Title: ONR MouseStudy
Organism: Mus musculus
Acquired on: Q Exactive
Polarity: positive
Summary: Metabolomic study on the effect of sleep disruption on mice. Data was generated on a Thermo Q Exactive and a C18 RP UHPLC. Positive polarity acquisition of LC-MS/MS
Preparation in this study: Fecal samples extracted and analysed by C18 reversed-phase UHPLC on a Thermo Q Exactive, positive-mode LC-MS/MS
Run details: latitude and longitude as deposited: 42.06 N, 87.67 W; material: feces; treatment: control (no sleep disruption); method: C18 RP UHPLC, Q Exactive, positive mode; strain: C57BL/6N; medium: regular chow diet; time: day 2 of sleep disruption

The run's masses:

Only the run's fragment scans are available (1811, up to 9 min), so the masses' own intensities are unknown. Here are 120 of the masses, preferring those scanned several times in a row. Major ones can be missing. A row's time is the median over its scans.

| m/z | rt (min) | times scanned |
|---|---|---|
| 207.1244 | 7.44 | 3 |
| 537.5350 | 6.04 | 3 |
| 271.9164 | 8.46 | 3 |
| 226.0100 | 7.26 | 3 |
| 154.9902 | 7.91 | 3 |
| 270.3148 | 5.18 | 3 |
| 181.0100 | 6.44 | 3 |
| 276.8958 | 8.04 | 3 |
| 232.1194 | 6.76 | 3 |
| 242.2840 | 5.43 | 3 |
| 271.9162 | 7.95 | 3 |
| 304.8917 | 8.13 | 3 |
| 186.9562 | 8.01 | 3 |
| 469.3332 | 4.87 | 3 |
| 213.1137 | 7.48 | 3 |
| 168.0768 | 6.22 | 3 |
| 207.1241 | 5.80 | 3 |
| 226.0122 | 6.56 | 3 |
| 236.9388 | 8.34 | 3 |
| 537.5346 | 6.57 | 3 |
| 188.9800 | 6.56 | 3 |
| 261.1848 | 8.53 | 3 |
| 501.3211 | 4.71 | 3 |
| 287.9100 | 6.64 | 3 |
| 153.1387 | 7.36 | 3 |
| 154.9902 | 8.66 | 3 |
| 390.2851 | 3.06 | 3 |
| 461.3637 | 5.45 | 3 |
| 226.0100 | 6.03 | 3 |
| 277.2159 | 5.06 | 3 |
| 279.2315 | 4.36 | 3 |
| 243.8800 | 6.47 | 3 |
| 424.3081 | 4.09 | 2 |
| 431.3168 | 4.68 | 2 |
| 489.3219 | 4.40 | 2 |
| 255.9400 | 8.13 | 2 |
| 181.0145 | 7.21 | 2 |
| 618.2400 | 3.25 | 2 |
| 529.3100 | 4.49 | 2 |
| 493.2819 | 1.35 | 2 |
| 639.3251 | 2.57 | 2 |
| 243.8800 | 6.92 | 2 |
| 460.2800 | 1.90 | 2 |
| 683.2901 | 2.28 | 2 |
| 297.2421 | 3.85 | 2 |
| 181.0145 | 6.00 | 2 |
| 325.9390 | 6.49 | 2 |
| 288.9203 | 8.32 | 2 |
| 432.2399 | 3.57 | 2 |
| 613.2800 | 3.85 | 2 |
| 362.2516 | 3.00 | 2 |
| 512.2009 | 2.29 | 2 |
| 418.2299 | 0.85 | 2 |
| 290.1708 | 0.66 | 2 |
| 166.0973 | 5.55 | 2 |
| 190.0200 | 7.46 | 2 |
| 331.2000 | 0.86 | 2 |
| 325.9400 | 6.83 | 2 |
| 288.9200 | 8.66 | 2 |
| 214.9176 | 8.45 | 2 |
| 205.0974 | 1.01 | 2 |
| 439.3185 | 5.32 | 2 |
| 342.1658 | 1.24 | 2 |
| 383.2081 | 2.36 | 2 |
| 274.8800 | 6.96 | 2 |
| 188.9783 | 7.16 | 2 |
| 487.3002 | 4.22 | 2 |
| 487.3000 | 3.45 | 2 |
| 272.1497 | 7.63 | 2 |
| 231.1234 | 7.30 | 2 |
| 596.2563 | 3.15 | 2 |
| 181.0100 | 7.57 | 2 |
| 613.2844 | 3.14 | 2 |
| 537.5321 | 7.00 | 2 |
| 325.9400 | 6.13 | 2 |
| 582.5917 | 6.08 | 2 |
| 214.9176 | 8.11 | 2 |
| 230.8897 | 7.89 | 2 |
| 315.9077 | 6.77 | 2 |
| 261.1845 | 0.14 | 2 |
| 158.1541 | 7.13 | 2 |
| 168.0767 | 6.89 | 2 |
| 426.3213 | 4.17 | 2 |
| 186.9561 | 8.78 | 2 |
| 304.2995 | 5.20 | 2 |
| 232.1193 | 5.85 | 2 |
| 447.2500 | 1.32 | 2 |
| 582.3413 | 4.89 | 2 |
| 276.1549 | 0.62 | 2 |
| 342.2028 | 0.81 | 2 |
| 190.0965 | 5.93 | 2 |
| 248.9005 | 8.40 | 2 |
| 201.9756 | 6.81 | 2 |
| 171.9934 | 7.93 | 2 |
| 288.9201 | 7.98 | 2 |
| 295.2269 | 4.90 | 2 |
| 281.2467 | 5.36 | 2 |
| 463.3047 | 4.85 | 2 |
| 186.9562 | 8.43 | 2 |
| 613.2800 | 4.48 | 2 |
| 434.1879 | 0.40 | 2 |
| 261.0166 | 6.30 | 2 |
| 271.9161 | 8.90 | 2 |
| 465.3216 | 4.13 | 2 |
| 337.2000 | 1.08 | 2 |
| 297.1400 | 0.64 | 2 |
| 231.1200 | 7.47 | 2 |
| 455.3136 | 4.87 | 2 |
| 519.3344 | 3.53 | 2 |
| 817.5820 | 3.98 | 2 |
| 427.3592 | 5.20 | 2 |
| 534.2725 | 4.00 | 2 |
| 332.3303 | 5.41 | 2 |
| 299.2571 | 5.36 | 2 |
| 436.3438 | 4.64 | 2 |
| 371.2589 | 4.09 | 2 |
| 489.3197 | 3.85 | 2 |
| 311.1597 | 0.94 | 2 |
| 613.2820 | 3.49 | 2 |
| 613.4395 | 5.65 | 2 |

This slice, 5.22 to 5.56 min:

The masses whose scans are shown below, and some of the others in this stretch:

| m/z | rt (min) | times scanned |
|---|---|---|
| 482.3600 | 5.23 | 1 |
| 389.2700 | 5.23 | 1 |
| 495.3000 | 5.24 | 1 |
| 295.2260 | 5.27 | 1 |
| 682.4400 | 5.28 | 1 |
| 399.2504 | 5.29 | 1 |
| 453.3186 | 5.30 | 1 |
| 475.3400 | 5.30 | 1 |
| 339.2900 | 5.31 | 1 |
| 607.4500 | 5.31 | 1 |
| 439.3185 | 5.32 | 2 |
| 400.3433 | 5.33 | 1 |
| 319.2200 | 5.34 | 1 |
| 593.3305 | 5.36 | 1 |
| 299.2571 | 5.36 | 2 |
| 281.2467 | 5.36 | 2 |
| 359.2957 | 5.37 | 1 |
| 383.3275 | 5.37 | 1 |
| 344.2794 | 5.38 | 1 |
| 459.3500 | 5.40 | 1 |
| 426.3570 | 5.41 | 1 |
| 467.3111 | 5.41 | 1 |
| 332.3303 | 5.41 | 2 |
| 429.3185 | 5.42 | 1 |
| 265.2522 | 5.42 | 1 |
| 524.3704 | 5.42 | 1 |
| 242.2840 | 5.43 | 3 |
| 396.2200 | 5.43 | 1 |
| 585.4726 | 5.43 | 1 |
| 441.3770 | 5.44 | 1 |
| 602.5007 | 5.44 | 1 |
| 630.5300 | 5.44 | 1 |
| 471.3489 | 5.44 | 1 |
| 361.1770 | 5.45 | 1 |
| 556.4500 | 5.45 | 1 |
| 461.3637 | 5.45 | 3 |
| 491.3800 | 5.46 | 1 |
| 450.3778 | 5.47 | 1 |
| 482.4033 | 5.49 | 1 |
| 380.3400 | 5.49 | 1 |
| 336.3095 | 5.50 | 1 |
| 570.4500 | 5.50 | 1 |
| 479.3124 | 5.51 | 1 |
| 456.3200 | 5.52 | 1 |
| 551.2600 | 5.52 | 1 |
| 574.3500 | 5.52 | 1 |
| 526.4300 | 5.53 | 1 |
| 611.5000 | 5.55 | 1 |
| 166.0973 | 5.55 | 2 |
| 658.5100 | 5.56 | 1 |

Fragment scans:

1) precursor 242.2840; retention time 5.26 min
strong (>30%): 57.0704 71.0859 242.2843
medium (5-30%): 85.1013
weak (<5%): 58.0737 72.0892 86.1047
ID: The ion is C16H36N+. Class: Organonitrogen compounds.
Annotated peaks: 242.2843 = C16H36N+ (precursor) | 85.1013 = C6H13+ | 71.0859 = C5H11+ | 57.0704 = C4H9+

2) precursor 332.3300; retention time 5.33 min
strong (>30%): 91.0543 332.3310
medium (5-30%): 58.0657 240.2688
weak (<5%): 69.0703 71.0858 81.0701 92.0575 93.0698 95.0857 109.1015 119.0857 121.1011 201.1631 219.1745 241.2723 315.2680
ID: [M]+ of C23H42N; probably Benzyl-dimethyl-tetradecylammonium, CCCCCCCCCCCCCC[N+](C)(C)Cc1ccccc1 or a near isomer.
Annotated peaks: 332.3310 = C23H42N+ (precursor) | 240.2688 = C16H34N+ | 119.0857 = C9H11+ | 109.1015 = C8H13+ | 95.0857 = C7H11+ | 93.0698 = C7H9+ | 91.0543 = C7H7+ | 81.0701 = C6H9+ | 71.0858 = C5H11+ | 69.0703 = C5H9+ | 58.0657 = C3H8N+

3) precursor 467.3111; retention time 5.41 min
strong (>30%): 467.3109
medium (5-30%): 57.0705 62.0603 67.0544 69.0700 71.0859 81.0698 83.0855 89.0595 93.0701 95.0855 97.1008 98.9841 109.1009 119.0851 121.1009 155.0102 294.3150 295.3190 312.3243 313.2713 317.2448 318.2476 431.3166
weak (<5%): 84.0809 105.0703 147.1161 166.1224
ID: Fragments with one fitting formula: 119.0851 C9H11+, 109.1009 C8H13+, 105.0703 C8H9+, 97.1008 C7H13+, 95.0855 C7H11+, 93.0701 C7H9+, 89.0595 C4H9O2+, 84.0809 C5H10N+, 83.0855 C6H11+, 81.0698 C6H9+, 71.0859 C5H11+, 69.0700 C5H9+, 67.0544 C5H7+, 62.0603 C2H8NO+, 57.0705 C4H9+. Often a marker: 89.0595 (polyethylene glycol unit), 84.0809 (lysine or pipecolate immonium); isomers are possible.

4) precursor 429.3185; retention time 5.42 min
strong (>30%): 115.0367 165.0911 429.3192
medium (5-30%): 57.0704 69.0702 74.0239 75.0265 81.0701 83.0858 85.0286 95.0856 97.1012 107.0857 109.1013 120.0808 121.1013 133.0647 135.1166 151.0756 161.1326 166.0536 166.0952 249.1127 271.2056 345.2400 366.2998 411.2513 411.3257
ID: Fragments with one fitting formula: 161.1326 C12H17+, 135.1166 C10H15+, 120.0808 C8H10N+, 109.1013 C8H13+, 107.0857 C8H11+, 97.1012 C7H13+, 95.0856 C7H11+, 85.0286 C4H5O2+, 83.0858 C6H11+, 81.0701 C6H9+, 74.0239 C2H4NO2+, 69.0702 C5H9+, 57.0704 C4H9+. Often a marker: 120.0808 (phenylalanine immonium); isomers are possible.

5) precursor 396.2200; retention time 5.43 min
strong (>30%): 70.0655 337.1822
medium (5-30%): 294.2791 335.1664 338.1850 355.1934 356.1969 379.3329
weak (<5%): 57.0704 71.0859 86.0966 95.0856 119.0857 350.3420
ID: Fragments with one fitting formula: 70.0655 C4H8N+. Often a marker: 70.0655 (proline immonium); isomers are possible. Candidate ion formulas, none certain: C21H34NO4S+, score 0.38.

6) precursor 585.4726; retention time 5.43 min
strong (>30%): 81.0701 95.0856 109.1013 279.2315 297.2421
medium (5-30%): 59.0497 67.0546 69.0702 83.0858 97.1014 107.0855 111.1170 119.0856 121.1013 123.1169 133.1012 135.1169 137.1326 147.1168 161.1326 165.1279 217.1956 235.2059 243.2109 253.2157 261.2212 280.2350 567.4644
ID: Ion formula probably C34H65O7+.
Annotated peaks: 567.4644 = C34H63O6+ | 297.2421 = C18H33O3+ | 279.2315 = C18H31O2+ | 261.2212 = C18H29O+ | 253.2157 = C16H29O2+ | 243.2109 = C18H27+ | 235.2059 = C16H27O+ | 217.1956 = C16H25+ | 165.1279 = C11H17O+ | 161.1326 = C12H17+ | 147.1168 = C11H15+ | 137.1326 = C10H17+ | 135.1169 = C10H15+ | 133.1012 = C10H13+ | 123.1169 = C9H15+ | 119.0856 = C9H11+ | 111.1170 = C8H15+ | 109.1013 = C8H13+ | 107.0855 = C8H11+ | 97.1014 = C7H13+ | 95.0856 = C7H11+ | 83.0858 = C6H11+ | 81.0701 = C6H9+ | 69.0702 = C5H9+ | 67.0546 = C5H7+ | 59.0497 = C3H7O+

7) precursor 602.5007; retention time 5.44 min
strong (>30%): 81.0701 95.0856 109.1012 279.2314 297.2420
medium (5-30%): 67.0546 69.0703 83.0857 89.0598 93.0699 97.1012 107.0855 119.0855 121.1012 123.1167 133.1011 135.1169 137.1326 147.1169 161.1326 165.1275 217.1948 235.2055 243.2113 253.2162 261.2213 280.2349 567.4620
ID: Ion C34H68NO7+, likely [M+NH4]+ of C34H64O7; structure open.
Annotated peaks: 567.4620 = C34H63O6+ | 297.2420 = C18H33O3+ | 279.2314 = C18H31O2+ | 261.2213 = C18H29O+ | 253.2162 = C16H29O2+ | 243.2113 = C18H27+ | 235.2055 = C16H27O+ | 217.1948 = C16H25+ | 165.1275 = C11H17O+ | 161.1326 = C12H17+ | 147.1169 = C11H15+ | 137.1326 = C10H17+ | 135.1169 = C10H15+ | 133.1011 = C10H13+ | 123.1167 = C9H15+ | 119.0855 = C9H11+ | 109.1012 = C8H13+ | 107.0855 = C8H11+ | 97.1012 = C7H13+ | 95.0856 = C7H11+ | 93.0699 = C7H9+ | 83.0857 = C6H11+ | 81.0701 = C6H9+ | 69.0703 = C5H9+ | 67.0546 = C5H7+

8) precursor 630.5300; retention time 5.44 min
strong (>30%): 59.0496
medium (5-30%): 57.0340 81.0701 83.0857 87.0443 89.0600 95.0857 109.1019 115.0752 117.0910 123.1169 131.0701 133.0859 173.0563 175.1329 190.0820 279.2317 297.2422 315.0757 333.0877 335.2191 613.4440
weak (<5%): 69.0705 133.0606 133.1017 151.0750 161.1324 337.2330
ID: Fragments with one fitting formula: 123.1169 C9H15+, 109.1019 C8H13+, 95.0857 C7H11+, 89.0600 C4H9O2+, 87.0443 C4H7O2+, 83.0857 C6H11+, 81.0701 C6H9+, 59.0496 C3H7O+, 57.0340 C3H5O+.

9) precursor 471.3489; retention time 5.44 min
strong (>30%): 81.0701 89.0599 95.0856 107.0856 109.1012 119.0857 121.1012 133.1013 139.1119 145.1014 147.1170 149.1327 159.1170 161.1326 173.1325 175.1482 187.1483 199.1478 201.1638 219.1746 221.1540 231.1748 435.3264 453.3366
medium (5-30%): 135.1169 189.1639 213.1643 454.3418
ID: Ion C30H47O4+, likely [M+H]+ of C30H46O4; structure open. Class: Prenol lipids.
Annotated peaks: 453.3366 = C30H45O3+ | 435.3264 = C30H43O2+ | 231.1748 = C16H23O+ | 221.1540 = C14H21O2+ | 219.1746 = C15H23O+ | 213.1643 = C16H21+ | 201.1638 = C15H21+ | 199.1478 = C15H19+ | 189.1639 = C14H21+ | 187.1483 = C14H19+ | 175.1482 = C13H19+ | 173.1325 = C13H17+ | 161.1326 = C12H17+ | 159.1170 = C12H15+ | 149.1327 = C11H17+ | 147.1170 = C11H15+ | 145.1014 = C11H13+ | 139.1119 = C9H15O+ | 135.1169 = C10H15+ | 133.1013 = C10H13+ | 119.0857 = C9H11+ | 109.1012 = C8H13+ | 107.0856 = C8H11+ | 95.0856 = C7H11+ | 81.0701 = C6H9+

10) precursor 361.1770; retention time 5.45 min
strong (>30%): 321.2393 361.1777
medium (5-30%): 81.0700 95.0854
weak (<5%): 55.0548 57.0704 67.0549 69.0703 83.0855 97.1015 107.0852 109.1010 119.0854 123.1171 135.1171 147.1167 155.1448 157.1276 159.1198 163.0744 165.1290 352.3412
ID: Ion formula probably C19H30KO4+. Another ion of the same compound would help confirm this.

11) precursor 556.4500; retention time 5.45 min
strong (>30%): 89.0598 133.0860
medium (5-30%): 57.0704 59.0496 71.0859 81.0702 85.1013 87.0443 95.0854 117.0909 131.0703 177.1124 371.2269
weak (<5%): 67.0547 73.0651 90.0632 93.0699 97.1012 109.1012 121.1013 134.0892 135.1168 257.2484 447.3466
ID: Fragments with one fitting formula: 95.0854 C7H11+, 89.0598 C4H9O2+, 87.0443 C4H7O2+, 85.1013 C6H13+, 81.0702 C6H9+, 71.0859 C5H11+, 59.0496 C3H7O+, 57.0704 C4H9+. Often a marker: 89.0598 (polyethylene glycol unit); isomers are possible.

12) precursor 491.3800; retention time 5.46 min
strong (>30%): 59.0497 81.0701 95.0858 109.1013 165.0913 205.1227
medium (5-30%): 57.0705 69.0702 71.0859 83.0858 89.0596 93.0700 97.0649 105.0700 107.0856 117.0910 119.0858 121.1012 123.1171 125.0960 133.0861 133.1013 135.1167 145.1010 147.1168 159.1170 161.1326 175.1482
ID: Fragments with one fitting formula: 161.1326 C12H17+, 159.1170 C12H15+, 147.1168 C11H15+, 145.1010 C11H13+, 135.1167 C10H15+, 133.1013 C10H13+, 123.1171 C9H15+, 119.0858 C9H11+, 109.1013 C8H13+, 107.0856 C8H11+, 105.0700 C8H9+, 95.0858 C7H11+, 93.0700 C7H9+, 89.0596 C4H9O2+, 83.0858 C6H11+, 81.0701 C6H9+, 71.0859 C5H11+, 69.0702 C5H9+, 59.0497 C3H7O+, 57.0705 C4H9+. Often a marker: 89.0596 (polyethylene glycol unit); isomers are possible. Candidate ion formulas, none certain: C24H51N4O6+, score 0.17.

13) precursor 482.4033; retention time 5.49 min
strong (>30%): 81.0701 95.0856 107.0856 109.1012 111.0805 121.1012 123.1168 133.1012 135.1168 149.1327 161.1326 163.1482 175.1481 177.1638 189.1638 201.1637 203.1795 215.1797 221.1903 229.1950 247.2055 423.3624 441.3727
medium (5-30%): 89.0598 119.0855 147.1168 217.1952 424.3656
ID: Ion C25H56NO7+, likely [M+NH4]+ of C25H52O7; structure open. Class: Organooxygen compounds. A better scan would help confirm this.
Annotated peaks: 247.2055 = C17H27O+ | 229.1950 = C17H25+ | 221.1903 = C15H25O+ | 217.1952 = C16H25+ | 215.1797 = C16H23+ | 203.1795 = C15H23+ | 201.1637 = C15H21+ | 189.1638 = C14H21+ | 177.1638 = C13H21+ | 175.1481 = C13H19+ | 163.1482 = C12H19+ | 161.1326 = C12H17+ | 149.1327 = C11H17+ | 147.1168 = C11H15+ | 135.1168 = C10H15+ | 133.1012 = C10H13+ | 123.1168 = C9H15+ | 119.0855 = C9H11+ | 111.0805 = C7H11O+ | 109.1012 = C8H13+ | 107.0856 = C8H11+ | 95.0856 = C7H11+ | 81.0701 = C6H9+

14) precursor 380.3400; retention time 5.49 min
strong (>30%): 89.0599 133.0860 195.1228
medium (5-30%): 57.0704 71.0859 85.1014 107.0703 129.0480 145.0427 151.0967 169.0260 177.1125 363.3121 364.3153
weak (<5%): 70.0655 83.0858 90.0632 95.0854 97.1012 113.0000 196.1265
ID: [M+NH4]+ of C20H42O5; probably 3,6,9,12-Tetraoxatetracosan-1-ol, CCCCCCCCCCCCOCCOCCOCCOCCO or a near isomer.
Annotated peaks: 363.3121 = C20H43O5+ | 195.1228 = C8H19O5+ | 151.0967 = C6H15O4+ | 107.0703 = C4H11O3+ | 85.1014 = C6H13+ | 71.0859 = C5H11+ | 57.0704 = C4H9+

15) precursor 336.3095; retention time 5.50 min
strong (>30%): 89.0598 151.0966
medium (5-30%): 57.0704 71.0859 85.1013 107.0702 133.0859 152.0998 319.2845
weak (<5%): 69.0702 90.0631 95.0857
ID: [M+NH4]+ of C18H38O4; probably Triethylene Glycol Monododecyl Ether, CCCCCCCCCCCCOCCOCCOCCO or a near isomer. Class: Organooxygen compounds.
Annotated peaks: 319.2845 = C18H39O4+ | 151.0966 = C6H15O4+ | 107.0702 = C4H11O3+ | 85.1013 = C6H13+ | 71.0859 = C5H11+ | 57.0704 = C4H9+

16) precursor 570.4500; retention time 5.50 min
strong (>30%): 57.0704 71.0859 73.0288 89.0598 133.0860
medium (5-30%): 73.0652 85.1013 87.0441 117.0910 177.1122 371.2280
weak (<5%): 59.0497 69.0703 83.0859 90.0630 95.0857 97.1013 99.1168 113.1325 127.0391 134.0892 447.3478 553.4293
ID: Fragments with one fitting formula: 89.0598 C4H9O2+, 87.0441 C4H7O2+, 85.1013 C6H13+, 73.0288 C3H5O2+, 71.0859 C5H11+, 57.0704 C4H9+. Often a marker: 89.0598 (polyethylene glycol unit); isomers are possible.

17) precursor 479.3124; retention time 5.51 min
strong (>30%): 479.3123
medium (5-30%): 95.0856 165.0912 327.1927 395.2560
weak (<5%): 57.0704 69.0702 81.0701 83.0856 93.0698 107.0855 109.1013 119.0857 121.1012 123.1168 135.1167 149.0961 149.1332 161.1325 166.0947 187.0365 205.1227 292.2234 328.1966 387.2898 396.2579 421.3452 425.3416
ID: Reads as siloxane background ion. A better scan would help confirm this.

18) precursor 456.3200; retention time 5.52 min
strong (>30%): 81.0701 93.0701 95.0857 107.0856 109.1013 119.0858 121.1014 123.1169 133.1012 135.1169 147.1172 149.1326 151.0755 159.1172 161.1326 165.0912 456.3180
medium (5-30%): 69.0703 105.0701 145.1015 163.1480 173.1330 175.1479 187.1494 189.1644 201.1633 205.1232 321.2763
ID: Fragments with one fitting formula: 173.1330 C13H17+, 163.1480 C12H19+, 161.1326 C12H17+, 159.1172 C12H15+, 149.1326 C11H17+, 147.1172 C11H15+, 145.1015 C11H13+, 135.1169 C10H15+, 133.1012 C10H13+, 123.1169 C9H15+, 119.0858 C9H11+, 109.1013 C8H13+, 107.0856 C8H11+, 105.0701 C8H9+, 95.0857 C7H11+, 93.0701 C7H9+, 81.0701 C6H9+, 69.0703 C5H9+. Candidate ion formulas, none certain: C27H42N3O3+, score 0.09.

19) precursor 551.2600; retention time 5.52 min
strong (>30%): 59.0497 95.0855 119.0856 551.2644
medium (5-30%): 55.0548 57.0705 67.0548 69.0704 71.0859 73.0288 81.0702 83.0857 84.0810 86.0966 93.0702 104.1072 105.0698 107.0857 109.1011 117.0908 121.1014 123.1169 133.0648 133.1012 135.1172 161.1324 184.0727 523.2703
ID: Fragments with one fitting formula: 161.1324 C12H17+, 135.1172 C10H15+, 133.1012 C10H13+, 123.1169 C9H15+, 119.0856 C9H11+, 109.1011 C8H13+, 107.0857 C8H11+, 105.0698 C8H9+, 104.1072 C5H14NO+, 95.0855 C7H11+, 93.0702 C7H9+, 86.0966 C5H12N+, 84.0810 C5H10N+, 83.0857 C6H11+, 81.0702 C6H9+, 73.0288 C3H5O2+, 71.0859 C5H11+, 69.0704 C5H9+, 67.0548 C5H7+, 59.0497 C3H7O+, 57.0705 C4H9+, 55.0548 C4H7+. Often a marker: 104.1072 (choline); isomers are possible. Candidate ion formulas, none certain: C27H39N2O10+, score 0.09.

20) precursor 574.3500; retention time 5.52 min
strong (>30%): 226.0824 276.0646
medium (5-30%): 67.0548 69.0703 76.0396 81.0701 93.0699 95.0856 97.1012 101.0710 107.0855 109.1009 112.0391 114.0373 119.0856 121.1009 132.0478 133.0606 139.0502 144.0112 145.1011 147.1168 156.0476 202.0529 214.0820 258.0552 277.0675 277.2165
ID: Fragments with one fitting formula: 147.1168 C11H15+, 145.1011 C11H13+, 119.0856 C9H11+, 112.0391 C5H6NO2+, 109.1009 C8H13+, 107.0855 C8H11+, 101.0710 C4H9N2O+, 97.1012 C7H13+, 95.0856 C7H11+, 93.0699 C7H9+, 81.0701 C6H9+, 76.0396 C2H6NO2+, 69.0703 C5H9+, 67.0548 C5H7+.

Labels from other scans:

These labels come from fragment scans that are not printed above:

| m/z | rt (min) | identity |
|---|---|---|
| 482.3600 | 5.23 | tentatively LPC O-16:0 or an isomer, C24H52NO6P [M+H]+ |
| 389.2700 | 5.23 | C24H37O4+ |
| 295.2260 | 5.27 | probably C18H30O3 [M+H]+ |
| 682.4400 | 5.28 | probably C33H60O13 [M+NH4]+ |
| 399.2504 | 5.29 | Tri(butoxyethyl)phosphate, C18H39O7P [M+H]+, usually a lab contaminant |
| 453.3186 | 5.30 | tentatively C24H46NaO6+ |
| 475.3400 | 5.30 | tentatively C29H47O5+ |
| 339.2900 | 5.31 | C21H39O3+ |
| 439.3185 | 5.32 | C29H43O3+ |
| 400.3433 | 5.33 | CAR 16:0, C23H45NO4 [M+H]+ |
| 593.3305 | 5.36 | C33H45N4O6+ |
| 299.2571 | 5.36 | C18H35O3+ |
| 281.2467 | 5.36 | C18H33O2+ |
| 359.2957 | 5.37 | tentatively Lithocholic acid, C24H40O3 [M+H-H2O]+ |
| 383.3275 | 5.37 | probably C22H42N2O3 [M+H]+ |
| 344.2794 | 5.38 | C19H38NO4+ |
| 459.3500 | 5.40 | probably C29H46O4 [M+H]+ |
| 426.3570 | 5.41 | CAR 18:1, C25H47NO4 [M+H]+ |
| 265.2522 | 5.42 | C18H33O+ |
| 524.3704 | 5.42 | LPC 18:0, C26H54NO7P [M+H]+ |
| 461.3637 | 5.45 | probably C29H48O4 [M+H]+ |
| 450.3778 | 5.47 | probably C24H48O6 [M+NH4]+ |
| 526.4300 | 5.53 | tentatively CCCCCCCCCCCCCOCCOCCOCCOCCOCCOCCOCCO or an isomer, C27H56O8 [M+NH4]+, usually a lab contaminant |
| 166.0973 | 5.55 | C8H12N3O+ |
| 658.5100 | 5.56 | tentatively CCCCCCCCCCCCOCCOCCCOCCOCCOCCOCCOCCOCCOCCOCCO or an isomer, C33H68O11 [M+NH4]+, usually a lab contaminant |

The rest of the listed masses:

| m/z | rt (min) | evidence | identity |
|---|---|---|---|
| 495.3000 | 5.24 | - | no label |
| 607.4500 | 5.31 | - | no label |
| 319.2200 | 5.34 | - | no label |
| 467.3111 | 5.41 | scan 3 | no label |
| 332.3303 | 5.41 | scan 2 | likely Benzyl-dimethyl-tetradecylammonium or an isomer, C23H42N [M]+, usually a lab contaminant |
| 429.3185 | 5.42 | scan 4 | no label |
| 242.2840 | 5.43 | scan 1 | C16H36N+ |
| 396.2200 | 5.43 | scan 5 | no label |
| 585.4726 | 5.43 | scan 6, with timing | probably [M+H]+ of the molecule that gives 602.5007 (C34H64O7) |
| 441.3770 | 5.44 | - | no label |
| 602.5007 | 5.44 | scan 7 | probably C34H64O7 [M+NH4]+ |
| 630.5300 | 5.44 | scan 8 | no label |
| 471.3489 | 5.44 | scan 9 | probably C30H46O4 [M+H]+ |
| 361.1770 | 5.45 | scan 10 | tentatively C19H30KO4+ |
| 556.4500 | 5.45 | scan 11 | no label |
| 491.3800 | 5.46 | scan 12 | no label |
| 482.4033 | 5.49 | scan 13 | probably C25H52O7 [M+NH4]+, in a PEG-type series, so probably a contaminant |
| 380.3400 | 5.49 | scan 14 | likely 3,6,9,12-Tetraoxatetracosan-1-ol or an isomer, C20H42O5 [M+NH4]+, usually a lab contaminant |
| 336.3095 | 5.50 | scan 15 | likely Triethylene Glycol Monododecyl Ether or an isomer, C18H38O4 [M+NH4]+, usually a lab contaminant |
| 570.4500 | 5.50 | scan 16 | no label |
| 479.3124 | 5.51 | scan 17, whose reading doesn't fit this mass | no label |
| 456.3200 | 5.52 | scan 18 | no label |
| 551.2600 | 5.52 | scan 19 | no label |
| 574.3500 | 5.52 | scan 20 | no label |
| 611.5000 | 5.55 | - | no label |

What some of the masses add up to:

- At 5.44 min, 2 masses probably come from one molecule, C34H64O7: 602.5007 [M+NH4]+ and 585.4726 [M+H]+.